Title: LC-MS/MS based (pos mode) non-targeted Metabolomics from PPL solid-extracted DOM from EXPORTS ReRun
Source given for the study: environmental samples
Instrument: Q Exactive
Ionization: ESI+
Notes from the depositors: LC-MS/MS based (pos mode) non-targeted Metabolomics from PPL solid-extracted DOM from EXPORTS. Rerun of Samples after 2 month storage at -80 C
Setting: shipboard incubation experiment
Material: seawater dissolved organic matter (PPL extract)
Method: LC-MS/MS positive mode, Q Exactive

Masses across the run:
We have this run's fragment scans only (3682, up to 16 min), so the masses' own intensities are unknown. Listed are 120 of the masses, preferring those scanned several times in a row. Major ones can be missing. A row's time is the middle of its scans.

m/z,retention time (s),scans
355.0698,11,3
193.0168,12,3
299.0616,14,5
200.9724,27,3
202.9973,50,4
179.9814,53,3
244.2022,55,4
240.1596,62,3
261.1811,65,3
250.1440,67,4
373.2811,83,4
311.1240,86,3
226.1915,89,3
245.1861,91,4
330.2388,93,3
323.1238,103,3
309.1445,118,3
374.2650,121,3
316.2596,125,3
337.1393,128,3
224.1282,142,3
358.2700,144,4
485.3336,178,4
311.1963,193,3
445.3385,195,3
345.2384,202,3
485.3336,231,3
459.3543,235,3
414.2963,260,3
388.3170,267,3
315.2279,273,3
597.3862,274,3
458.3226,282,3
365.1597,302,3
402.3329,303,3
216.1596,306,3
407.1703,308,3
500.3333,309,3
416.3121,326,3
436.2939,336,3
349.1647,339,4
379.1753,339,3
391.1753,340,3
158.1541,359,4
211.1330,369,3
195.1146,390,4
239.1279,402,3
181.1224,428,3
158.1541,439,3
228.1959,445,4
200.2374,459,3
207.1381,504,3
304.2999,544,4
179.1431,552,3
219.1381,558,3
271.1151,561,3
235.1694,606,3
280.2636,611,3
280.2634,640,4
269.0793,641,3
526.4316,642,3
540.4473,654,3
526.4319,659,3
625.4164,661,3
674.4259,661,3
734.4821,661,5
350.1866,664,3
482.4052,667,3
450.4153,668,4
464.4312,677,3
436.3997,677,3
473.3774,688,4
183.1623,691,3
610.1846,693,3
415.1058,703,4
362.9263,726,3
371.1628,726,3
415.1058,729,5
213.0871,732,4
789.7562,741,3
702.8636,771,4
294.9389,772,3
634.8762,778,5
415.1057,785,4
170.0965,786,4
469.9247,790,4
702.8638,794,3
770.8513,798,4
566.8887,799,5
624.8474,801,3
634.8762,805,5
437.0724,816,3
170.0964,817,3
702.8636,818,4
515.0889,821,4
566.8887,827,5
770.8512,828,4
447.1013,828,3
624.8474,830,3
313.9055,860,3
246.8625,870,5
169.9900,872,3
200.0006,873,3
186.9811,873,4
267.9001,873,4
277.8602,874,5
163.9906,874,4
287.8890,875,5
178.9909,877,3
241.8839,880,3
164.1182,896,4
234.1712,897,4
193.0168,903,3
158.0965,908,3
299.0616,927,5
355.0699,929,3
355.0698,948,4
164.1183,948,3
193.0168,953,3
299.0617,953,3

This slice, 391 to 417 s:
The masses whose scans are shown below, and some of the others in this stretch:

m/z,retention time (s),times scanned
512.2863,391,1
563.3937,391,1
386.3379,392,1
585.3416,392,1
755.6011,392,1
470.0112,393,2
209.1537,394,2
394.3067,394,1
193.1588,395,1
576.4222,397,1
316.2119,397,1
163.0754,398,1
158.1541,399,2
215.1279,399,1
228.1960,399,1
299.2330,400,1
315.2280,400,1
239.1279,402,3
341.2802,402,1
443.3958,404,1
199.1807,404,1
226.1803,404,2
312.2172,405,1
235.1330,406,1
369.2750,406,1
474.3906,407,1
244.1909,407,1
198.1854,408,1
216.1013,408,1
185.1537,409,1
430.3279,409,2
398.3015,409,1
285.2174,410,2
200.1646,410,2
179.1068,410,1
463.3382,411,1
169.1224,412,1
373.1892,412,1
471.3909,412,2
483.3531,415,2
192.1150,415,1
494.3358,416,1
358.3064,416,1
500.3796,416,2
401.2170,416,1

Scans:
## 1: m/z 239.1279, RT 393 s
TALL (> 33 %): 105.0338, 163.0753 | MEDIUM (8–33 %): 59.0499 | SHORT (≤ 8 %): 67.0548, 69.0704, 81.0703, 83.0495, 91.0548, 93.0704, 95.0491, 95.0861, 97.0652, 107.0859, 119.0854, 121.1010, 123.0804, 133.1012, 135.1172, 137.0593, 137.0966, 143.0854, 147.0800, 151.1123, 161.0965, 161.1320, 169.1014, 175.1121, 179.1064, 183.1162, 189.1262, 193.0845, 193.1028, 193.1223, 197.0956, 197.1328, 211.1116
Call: Likely formula C13H18O4 ([M+H]+, ion C13H19O4+). (p = 0.93).
Peaks: 59.0499 = C3H7O+ loss of C10H12O3; 93.0704 = C7H9+ loss of C6H10O4; 95.0861 = C7H11+ loss of C6H8O4; 105.0338 = C7H5O+ loss of C6H14O3; 107.0859 = C8H11+ loss of C5H8O4; 119.0854 = C9H11+ loss of C4H8O4; 133.1012 = C10H13+ loss of C3H6O4; 163.0753 = C10H11O2+ loss of C3H8O2; 179.1064 = C11H15O2+ loss of C2H4O2; 193.1223 = C12H17O2+ loss of CH2O2
Chance of each structure for C13H18O4 [M+H]+: 14% 2-[2-(2-methoxyethoxy)ethoxy]-1-phenylethanone, COCCOCCOCC(=O)c1ccccc1; 9% 1-(2-hydroxypropoxy)propan-2-yl benzoate, CC(O)COCC(C)OC(=O)c1ccccc1; 77% something else

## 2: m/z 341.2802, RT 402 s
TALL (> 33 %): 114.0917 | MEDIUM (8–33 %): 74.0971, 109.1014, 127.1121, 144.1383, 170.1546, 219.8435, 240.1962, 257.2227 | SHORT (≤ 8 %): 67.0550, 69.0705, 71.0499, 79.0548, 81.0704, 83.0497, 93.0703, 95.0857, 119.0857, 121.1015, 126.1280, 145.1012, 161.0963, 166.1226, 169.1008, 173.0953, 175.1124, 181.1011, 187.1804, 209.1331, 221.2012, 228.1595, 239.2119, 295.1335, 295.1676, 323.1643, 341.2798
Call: Likely formula C19H36N2O3 ([M+H]+, ion C19H37N2O3+). (p = 0.95).
Peaks: 67.0550 = C5H7+; 69.0705 = C5H9+; 71.0499 = C4H7O+; 74.0971 = C4H12N+; 79.0548 = C6H7+; 81.0704 = C6H9+; 83.0497 = C5H7O+; 93.0703 = C7H9+; 95.0857 = C7H11+; 109.1014 = C8H13+; 114.0917 = C6H12NO+; 119.0857 = C9H11+; 121.1015 = C9H13+; 126.1280 = C8H16N+; 127.1121 = C8H15O+; 144.1383 = C8H18NO+ loss of C11H19NO2; 145.1012 = C11H13+; 161.0963 = C11H13O+; 166.1226 = C10H16NO+ loss of C9H21NO2; 169.1008 = C13H13+; 170.1546 = C10H20NO+ loss of C9H17NO2; 181.1011 = C14H13+; 187.1804 = C10H23N2O+ loss of C9H14O2; 221.2012 = C14H25N2+ loss of C5H12O3; 228.1595 = C12H22NO3+ loss of C7H15N; 239.2119 = C14H27N2O+ loss of C5H10O2; 240.1962 = C14H26NO2+ loss of C5H11NO; 257.2227 = C14H29N2O2+ loss of C5H8O; 341.2798 = C19H37N2O3+ precursor

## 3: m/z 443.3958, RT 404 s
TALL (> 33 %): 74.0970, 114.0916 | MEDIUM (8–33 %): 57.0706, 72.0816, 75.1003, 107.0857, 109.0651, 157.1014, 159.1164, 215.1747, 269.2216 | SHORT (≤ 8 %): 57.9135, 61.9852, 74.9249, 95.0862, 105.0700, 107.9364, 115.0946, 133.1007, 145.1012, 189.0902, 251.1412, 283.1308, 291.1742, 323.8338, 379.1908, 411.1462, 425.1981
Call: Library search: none. Tentative formulas, best first: C24H51N4O3+ 0.14. By mass alone: 157.1014 C12H13+, 145.1012 C11H13+, 114.0916 C6H12NO+, 109.0651 C7H9O+, 107.0857 C8H11+, 105.0700 C8H9+, 95.0862 C7H11+, 74.0970 C4H12N+.

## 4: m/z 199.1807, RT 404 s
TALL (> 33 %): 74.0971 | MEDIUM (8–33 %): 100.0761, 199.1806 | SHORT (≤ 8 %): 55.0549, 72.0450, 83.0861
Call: Likely formula C11H22N2O ([M+H]+, ion C11H23N2O+). (p = 0.96).
Peaks: 72.0450 = C3H6NO+ loss of C8H17N; 74.0971 = C4H12N+ loss of C7H11NO; 83.0861 = C6H11+ loss of C5H12N2O; 100.0761 = C5H10NO+ loss of C6H13N; 199.1806 = C11H23N2O+ precursor
Chance of each structure for C11H22N2O [M+H]+: 20% 3-cyclohexyl-1,1-diethylurea, CCN(CC)C(=O)NC1CCCCC1; 80% something else

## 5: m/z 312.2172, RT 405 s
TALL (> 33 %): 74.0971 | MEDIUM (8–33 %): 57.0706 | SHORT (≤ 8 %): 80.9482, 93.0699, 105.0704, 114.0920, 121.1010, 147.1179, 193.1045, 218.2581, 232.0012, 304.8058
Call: Composition C17H30NO4+; not identified further. (p = 0.99).
Peaks: 57.0706 = C4H9+; 74.0971 = C4H12N+

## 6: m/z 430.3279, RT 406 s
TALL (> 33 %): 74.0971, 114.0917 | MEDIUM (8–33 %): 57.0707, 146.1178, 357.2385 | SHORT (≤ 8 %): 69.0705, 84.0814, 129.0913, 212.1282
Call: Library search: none. Tentative formulas, best first: C22H44N3O5+ 0.84. If right, neutral C22H43N3O5, [M+H]+. Under C22H44N3O5+: assigned product ions: 357.2385 C18H33N2O5+, 212.1282 C11H18NO3+, 146.1178 C7H16NO2+, 114.0917 C6H12NO+, 74.0971 C4H12N+, 57.0707 C4H9+.

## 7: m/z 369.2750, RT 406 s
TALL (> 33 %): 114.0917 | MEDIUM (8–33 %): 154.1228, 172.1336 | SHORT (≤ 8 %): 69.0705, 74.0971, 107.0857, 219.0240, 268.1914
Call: Likely formula C20H36N2O4 ([M+H]+, ion C20H37N2O4+). (p = 0.73).
Peaks: 74.0971 = C4H12N+; 114.0917 = C6H12NO+; 154.1228 = C9H16NO+; 172.1336 = C9H18NO2+ loss of C11H19NO2; 268.1914 = C15H26NO3+ loss of C5H11NO

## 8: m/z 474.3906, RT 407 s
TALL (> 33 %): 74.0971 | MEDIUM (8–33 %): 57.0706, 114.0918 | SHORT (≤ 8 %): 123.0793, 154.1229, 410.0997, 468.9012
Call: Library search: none. Tentative formulas, best first: C25H52N3O5+ 0.49. By mass alone: 114.0918 C6H12NO+, 74.0971 C4H12N+.

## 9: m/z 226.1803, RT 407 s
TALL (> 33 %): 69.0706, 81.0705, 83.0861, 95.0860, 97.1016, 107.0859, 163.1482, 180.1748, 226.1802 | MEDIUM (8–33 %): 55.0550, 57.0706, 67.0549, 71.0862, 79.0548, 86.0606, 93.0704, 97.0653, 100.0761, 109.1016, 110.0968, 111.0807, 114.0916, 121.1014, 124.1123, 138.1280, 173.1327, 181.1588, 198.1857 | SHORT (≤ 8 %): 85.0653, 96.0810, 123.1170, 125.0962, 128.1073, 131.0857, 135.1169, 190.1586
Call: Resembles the [M+H-H2O]+ spectrum of FA 13:1;O2 (m/z 227.1642); the precursor differs by +HN -O. That gives C13H24NO2+. Most simply O replaced by NH (such as acid to amide), position undetermined. The formula is firmer than the structure.
Peaks: 55.0550 = C4H7+ loss of C9H17NO2; 57.0706 = C4H9+ loss of C9H15NO2; 67.0549 = C5H7+ loss of C8H17NO2; 69.0706 = C5H9+ loss of C8H15NO2; 71.0862 = C5H11+ loss of C8H13NO2; 79.0548 = C6H7+ loss of C7H17NO2; 81.0705 = C6H9+ loss of C7H15NO2; 83.0861 = C6H11+ loss of C7H13NO2; 85.0653 = C5H9O+ loss of C8H15NO; 93.0704 = C7H9+ loss of C6H15NO2; 95.0860 = C7H11+ loss of C6H13NO2; 96.0810 = C6H10N+ loss of C7H14O2; 97.0653 = C6H9O+ loss of C7H15NO; 97.1016 = C7H13+ loss of C6H11NO2; 100.0761 = C5H10NO+ loss of C8H14O; 107.0859 = C8H11+ loss of C5H13NO2; 109.1016 = C8H13+ loss of C5H11NO2; 110.0968 = C7H12N+ loss of C6H12O2; 111.0807 = C7H11O+ loss of C6H13NO; 114.0916 = C6H12NO+ loss of C7H12O; 121.1014 = C9H13+ loss of C4H11NO2; 123.1170 = C9H15+ loss of C4H9NO2; 124.1123 = C8H14N+ loss of C5H10O2; 125.0962 = C8H13O+ loss of C5H11NO; 128.1073 = C7H14NO+ loss of C6H10O; 135.1169 = C10H15+ loss of C3H9NO2; 138.1280 = C9H16N+ loss of C4H8O2; 163.1482 = C12H19+ loss of CH5NO2; 180.1748 = C12H22N+ loss of CH2O2; 181.1588 = C12H21O+ loss of CH3NO; 226.1802 = C13H24NO2+ precursor

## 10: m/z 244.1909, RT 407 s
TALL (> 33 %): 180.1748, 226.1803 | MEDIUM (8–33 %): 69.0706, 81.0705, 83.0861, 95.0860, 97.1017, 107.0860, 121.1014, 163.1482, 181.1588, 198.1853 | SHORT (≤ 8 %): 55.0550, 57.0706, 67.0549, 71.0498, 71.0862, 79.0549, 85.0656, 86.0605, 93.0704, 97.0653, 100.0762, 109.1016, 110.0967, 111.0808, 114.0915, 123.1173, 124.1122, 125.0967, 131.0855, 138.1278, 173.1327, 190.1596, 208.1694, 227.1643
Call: Likely formula C13H25NO3 ([M+H]+, ion C13H26NO3+). (p = 0.98).
Peaks: 55.0550 = C4H7+ loss of C9H19NO3; 57.0706 = C4H9+ loss of C9H17NO3; 67.0549 = C5H7+ loss of C8H19NO3; 69.0706 = C5H9+ loss of C8H17NO3; 71.0862 = C5H11+ loss of C8H15NO3; 81.0705 = C6H9+ loss of C7H17NO3; 83.0861 = C6H11+ loss of C7H15NO3; 93.0704 = C7H9+; 95.0860 = C7H11+ loss of C6H15NO3; 97.0653 = C6H9O+ loss of C7H17NO2; 97.1017 = C7H13+ loss of C6H13NO3; 100.0762 = C5H10NO+ loss of C8H16O2; 107.0860 = C8H11+; 111.0808 = C7H11O+ loss of C6H15NO2; 114.0915 = C6H12NO+ loss of C7H14O2; 121.1014 = C9H13+; 124.1122 = C8H14N+ loss of C5H12O3; 163.1482 = C12H19+; 173.1327 = C13H17+; 180.1748 = C12H22N+ loss of CH2O2 + H2O; 181.1588 = C12H21O+ loss of CH5NO2; 198.1853 = C12H24NO+ loss of CH2O2; 208.1694 = C13H22NO+ loss of 2 H2O; 226.1803 = C13H24NO2+ loss of H2O
Chance of each structure for C13H25NO3 [M+H]+: 21% 13-amino-13-oxotridecanoic acid, NC(=O)CCCCCCCCCCCC(=O)O (in silico); 79% something else

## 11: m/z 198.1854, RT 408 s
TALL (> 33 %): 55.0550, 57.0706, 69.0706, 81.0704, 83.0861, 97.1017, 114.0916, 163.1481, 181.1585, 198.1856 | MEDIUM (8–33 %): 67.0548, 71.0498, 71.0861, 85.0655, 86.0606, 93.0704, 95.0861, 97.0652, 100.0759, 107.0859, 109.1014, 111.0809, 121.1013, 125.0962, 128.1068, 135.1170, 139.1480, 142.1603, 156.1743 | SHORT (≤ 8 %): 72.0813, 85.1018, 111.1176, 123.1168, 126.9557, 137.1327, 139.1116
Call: Composition C12H24NO+; not identified further. (p = 1.00).
Peaks: 55.0550 = C4H7+ loss of C8H17NO; 57.0706 = C4H9+ loss of C8H15NO; 67.0548 = C5H7+ loss of C7H17NO; 69.0706 = C5H9+ loss of C7H15NO; 71.0498 = C4H7O+ loss of C8H17N; 71.0861 = C5H11+ loss of C7H13NO; 72.0813 = C4H10N+ loss of C8H14O; 81.0704 = C6H9+ loss of C6H15NO; 83.0861 = C6H11+ loss of C6H13NO; 85.0655 = C5H9O+ loss of C7H15N; 85.1018 = C6H13+ loss of C6H11NO; 86.0606 = C4H8NO+ loss of C8H16; 93.0704 = C7H9+; 95.0861 = C7H11+ loss of C5H13NO; 97.0652 = C6H9O+ loss of C6H15N; 97.1017 = C7H13+ loss of C5H11NO; 100.0759 = C5H10NO+ loss of C7H14; 107.0859 = C8H11+; 109.1014 = C8H13+ loss of C4H11NO; 111.0809 = C7H11O+ loss of C5H13N; 111.1176 = C8H15+ loss of C4H9NO; 114.0916 = C6H12NO+ loss of C6H12; 121.1013 = C9H13+; 123.1168 = C9H15+ loss of C3H9NO; 125.0962 = C8H13O+ loss of C4H11N; 128.1068 = C7H14NO+ loss of C5H10; 135.1170 = C10H15+; 137.1327 = C10H17+ loss of C2H7NO; 139.1116 = C9H15O+ loss of C3H9N; 139.1480 = C10H19+ loss of C2H5NO; 142.1603 = C9H20N+ loss of C3H4O; 156.1743 = C10H22N+ loss of C2H2O; 163.1481 = C12H19+ loss of H2O + NH3; 181.1585 = C12H21O+ loss of NH3; 198.1856 = C12H24NO+ precursor

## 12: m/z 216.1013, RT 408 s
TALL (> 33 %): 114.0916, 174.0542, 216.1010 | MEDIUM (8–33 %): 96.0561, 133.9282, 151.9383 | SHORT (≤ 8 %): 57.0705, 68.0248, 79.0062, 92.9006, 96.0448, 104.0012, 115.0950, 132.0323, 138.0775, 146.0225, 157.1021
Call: Composition C8H15ClN5+; not identified further. Possibly formed in the source. (p = 0.99).
Peaks: 96.0561 = C4H6N3+ loss of C4H9ClN2; 132.0323 = C4H7ClN3+ loss of C4H8N2; 174.0542 = C5H9ClN5+ loss of C3H6; 216.1010 = C8H15ClN5+ precursor

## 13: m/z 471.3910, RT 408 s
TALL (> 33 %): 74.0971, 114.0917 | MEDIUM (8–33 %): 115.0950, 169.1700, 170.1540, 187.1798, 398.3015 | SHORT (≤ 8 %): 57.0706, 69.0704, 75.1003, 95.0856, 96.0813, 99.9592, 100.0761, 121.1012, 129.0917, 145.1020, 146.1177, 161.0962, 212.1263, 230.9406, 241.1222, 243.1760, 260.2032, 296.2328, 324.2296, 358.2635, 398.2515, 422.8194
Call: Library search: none. Tentative formulas, best first: C25H51N4O4+ 0.20. By mass alone: 170.1540 C10H20NO+, 169.1700 C10H21N2+, 146.1177 C7H16NO2+, 114.0917 C6H12NO+, 96.0813 C6H10N+, 74.0971 C4H12N+, 69.0704 C5H9+.

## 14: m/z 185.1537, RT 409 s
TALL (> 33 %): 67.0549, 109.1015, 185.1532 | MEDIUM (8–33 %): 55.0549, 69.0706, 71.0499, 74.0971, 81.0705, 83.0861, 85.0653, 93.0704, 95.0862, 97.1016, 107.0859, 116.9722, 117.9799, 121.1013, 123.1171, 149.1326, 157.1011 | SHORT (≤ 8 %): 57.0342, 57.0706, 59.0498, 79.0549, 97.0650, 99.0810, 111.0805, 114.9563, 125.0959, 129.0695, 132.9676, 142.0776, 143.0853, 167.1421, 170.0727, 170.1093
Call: Likely formula C11H20O2 ([M+H]+, ion C11H21O2+). (p = 0.92).
Peaks: 55.0549 = C4H7+ loss of C7H14O2; 57.0706 = C4H9+ loss of C7H12O2; 67.0549 = C5H7+ loss of C6H14O2; 69.0706 = C5H9+ loss of C6H12O2; 71.0499 = C4H7O+ loss of C7H14O; 79.0549 = C6H7+; 81.0705 = C6H9+ loss of C5H12O2; 83.0861 = C6H11+ loss of C5H10O2; 85.0653 = C5H9O+ loss of C6H12O; 93.0704 = C7H9+; 95.0862 = C7H11+ loss of C4H10O2; 97.0650 = C6H9O+ loss of C5H12O; 97.1016 = C7H13+ loss of C4H8O2; 107.0859 = C8H11+; 109.1015 = C8H13+ loss of C3H8O2; 111.0805 = C7H11O+ loss of C4H10O; 121.1013 = C9H13+; 123.1171 = C9H15+ loss of C2H6O2; 125.0959 = C8H13O+ loss of C3H8O; 149.1326 = C11H17+ loss of 2 H2O; 185.1532 = C11H21O2+ precursor

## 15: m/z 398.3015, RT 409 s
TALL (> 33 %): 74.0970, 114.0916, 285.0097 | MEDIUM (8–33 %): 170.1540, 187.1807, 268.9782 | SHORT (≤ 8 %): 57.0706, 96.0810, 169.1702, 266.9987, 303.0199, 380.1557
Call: Best ion formula, uncertain: C21H40N3O4+. This ion alone may not settle the call. (p = 0.68).
Peaks: 57.0706 = C4H9+; 74.0970 = C4H12N+; 114.0916 = C6H12NO+; 169.1702 = C10H21N2+; 170.1540 = C10H20NO+; 187.1807 = C10H23N2O+

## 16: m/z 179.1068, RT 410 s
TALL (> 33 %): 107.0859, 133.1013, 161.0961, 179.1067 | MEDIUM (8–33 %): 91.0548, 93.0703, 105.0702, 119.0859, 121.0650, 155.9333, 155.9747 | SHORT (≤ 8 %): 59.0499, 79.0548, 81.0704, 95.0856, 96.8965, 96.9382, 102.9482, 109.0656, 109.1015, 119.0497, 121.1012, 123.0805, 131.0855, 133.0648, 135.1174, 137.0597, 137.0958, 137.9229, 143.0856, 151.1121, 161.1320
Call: Composition C11H15O2+; not identified further. (p = 1.00).
Peaks: 59.0499 = C3H7O+ loss of C8H8O; 91.0548 = C7H7+ loss of C4H8O2; 93.0703 = C7H9+ loss of C4H6O2; 105.0702 = C8H9+ loss of C3H6O2; 107.0859 = C8H11+ loss of C3H4O2; 109.0656 = C7H9O+ loss of C4H6O; 119.0497 = C8H7O+ loss of C3H8O; 119.0859 = C9H11+ loss of C2H4O2; 121.0650 = C8H9O+ loss of C3H6O; 133.1013 = C10H13+ loss of CH2O2; 135.1174 = C10H15+ loss of CO2; 137.0597 = C8H9O2+ loss of C3H6; 137.0958 = C9H13O+ loss of C2H2O; 161.0961 = C11H13O+ loss of H2O; 179.1067 = C11H15O2+ precursor

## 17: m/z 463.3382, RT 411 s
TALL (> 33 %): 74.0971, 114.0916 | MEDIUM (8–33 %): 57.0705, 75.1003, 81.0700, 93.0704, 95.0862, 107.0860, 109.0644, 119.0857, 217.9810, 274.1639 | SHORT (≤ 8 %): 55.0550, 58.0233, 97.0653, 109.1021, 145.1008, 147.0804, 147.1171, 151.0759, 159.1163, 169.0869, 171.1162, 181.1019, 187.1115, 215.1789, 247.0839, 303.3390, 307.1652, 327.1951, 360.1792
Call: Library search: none. Tentative formulas, best first: C23H47N2O7+ 0.24. By mass alone: 169.0869 C9H13O3+, 151.0759 C9H11O2+, 147.1171 C11H15+, 119.0857 C9H11+, 114.0916 C6H12NO+, 107.0860 C8H11+, 97.0653 C6H9O+, 95.0862 C7H11+, 93.0704 C7H9+, 81.0700 C6H9+, 74.0971 C4H12N+, 57.0705 C4H9+.

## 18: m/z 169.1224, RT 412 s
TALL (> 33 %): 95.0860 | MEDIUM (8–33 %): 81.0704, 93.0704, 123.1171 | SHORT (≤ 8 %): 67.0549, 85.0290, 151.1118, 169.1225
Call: Composition C10H17O2+; not identified further. (p = 1.00).
Peaks: 67.0549 = C5H7+ loss of C5H10O2; 81.0704 = C6H9+ loss of C4H8O2; 85.0290 = C4H5O2+ loss of C6H12; 93.0704 = C7H9+ loss of C3H8O2; 95.0860 = C7H11+ loss of C3H6O2; 123.1171 = C9H15+ loss of CH2O2; 169.1225 = C10H17O2+ precursor

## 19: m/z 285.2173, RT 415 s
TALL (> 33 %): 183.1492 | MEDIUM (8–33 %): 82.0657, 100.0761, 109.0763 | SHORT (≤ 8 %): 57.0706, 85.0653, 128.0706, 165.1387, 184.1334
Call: Best ion formula, uncertain: C15H29N2O3+. (p = 0.80).
Peaks: 57.0706 = C4H9+; 82.0657 = C5H8N+; 85.0653 = C5H9O+; 100.0761 = C5H10NO+ loss of C10H19NO2; 109.0763 = C6H9N2+ loss of C9H20O3; 165.1387 = C10H17N2+ loss of C5H12O3; 183.1492 = C10H19N2O+ loss of C5H10O2; 184.1334 = C10H18NO2+ loss of C5H11NO

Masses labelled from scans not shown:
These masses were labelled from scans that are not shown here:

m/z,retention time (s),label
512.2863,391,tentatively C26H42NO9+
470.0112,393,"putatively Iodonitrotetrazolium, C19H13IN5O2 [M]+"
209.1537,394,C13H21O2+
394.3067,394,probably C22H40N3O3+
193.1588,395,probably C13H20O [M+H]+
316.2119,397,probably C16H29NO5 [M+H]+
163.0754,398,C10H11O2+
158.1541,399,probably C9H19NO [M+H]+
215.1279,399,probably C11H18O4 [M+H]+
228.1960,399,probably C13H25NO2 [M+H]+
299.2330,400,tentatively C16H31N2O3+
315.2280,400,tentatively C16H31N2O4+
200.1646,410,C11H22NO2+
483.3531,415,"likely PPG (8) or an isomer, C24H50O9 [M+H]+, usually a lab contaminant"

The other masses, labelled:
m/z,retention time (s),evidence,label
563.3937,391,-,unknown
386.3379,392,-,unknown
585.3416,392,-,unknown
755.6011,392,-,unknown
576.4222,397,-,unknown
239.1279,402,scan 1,probably C13H18O4 [M+H]+
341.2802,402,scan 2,probably C19H36N2O3 [M+H]+
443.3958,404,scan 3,unknown
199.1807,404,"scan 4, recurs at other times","probably C11H22N2O [M+H]+ (perhaps background, or a peak's tail)"
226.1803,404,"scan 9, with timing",probably [M+H-H2O]+ of the molecule that gives 244.1909 (C13H25NO3)
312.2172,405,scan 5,C17H30NO4+
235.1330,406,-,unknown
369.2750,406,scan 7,probably C20H36N2O4 [M+H]+
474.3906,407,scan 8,unknown
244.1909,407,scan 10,probably C13H25NO3 [M+H]+
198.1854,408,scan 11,C12H24NO+
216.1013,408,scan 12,C8H15ClN5+
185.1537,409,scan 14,probably C11H20O2 [M+H]+
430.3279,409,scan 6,unknown
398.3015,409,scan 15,tentatively C21H40N3O4+
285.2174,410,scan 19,tentatively C15H29N2O3+
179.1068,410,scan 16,C11H15O2+
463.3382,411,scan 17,unknown
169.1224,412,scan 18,C10H17O2+
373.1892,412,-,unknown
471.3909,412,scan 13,unknown
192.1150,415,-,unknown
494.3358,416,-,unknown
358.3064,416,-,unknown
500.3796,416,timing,"probably [M+NH4]+ of the molecule that gives 483.3531 (likely PPG (8) or an isomer), usually a lab contaminant"
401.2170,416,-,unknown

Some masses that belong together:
- At 407 s, 2 masses probably come from one molecule, C13H25NO3: 244.1909 [M+H]+ and 226.1803 [M+H-H2O]+.
- At 415 s, 2 masses probably come from one molecule, likely PPG (8) or an isomer (C24H50O9), usually a lab contaminant: 483.3531 [M+H]+ and 500.3796 [M+NH4]+.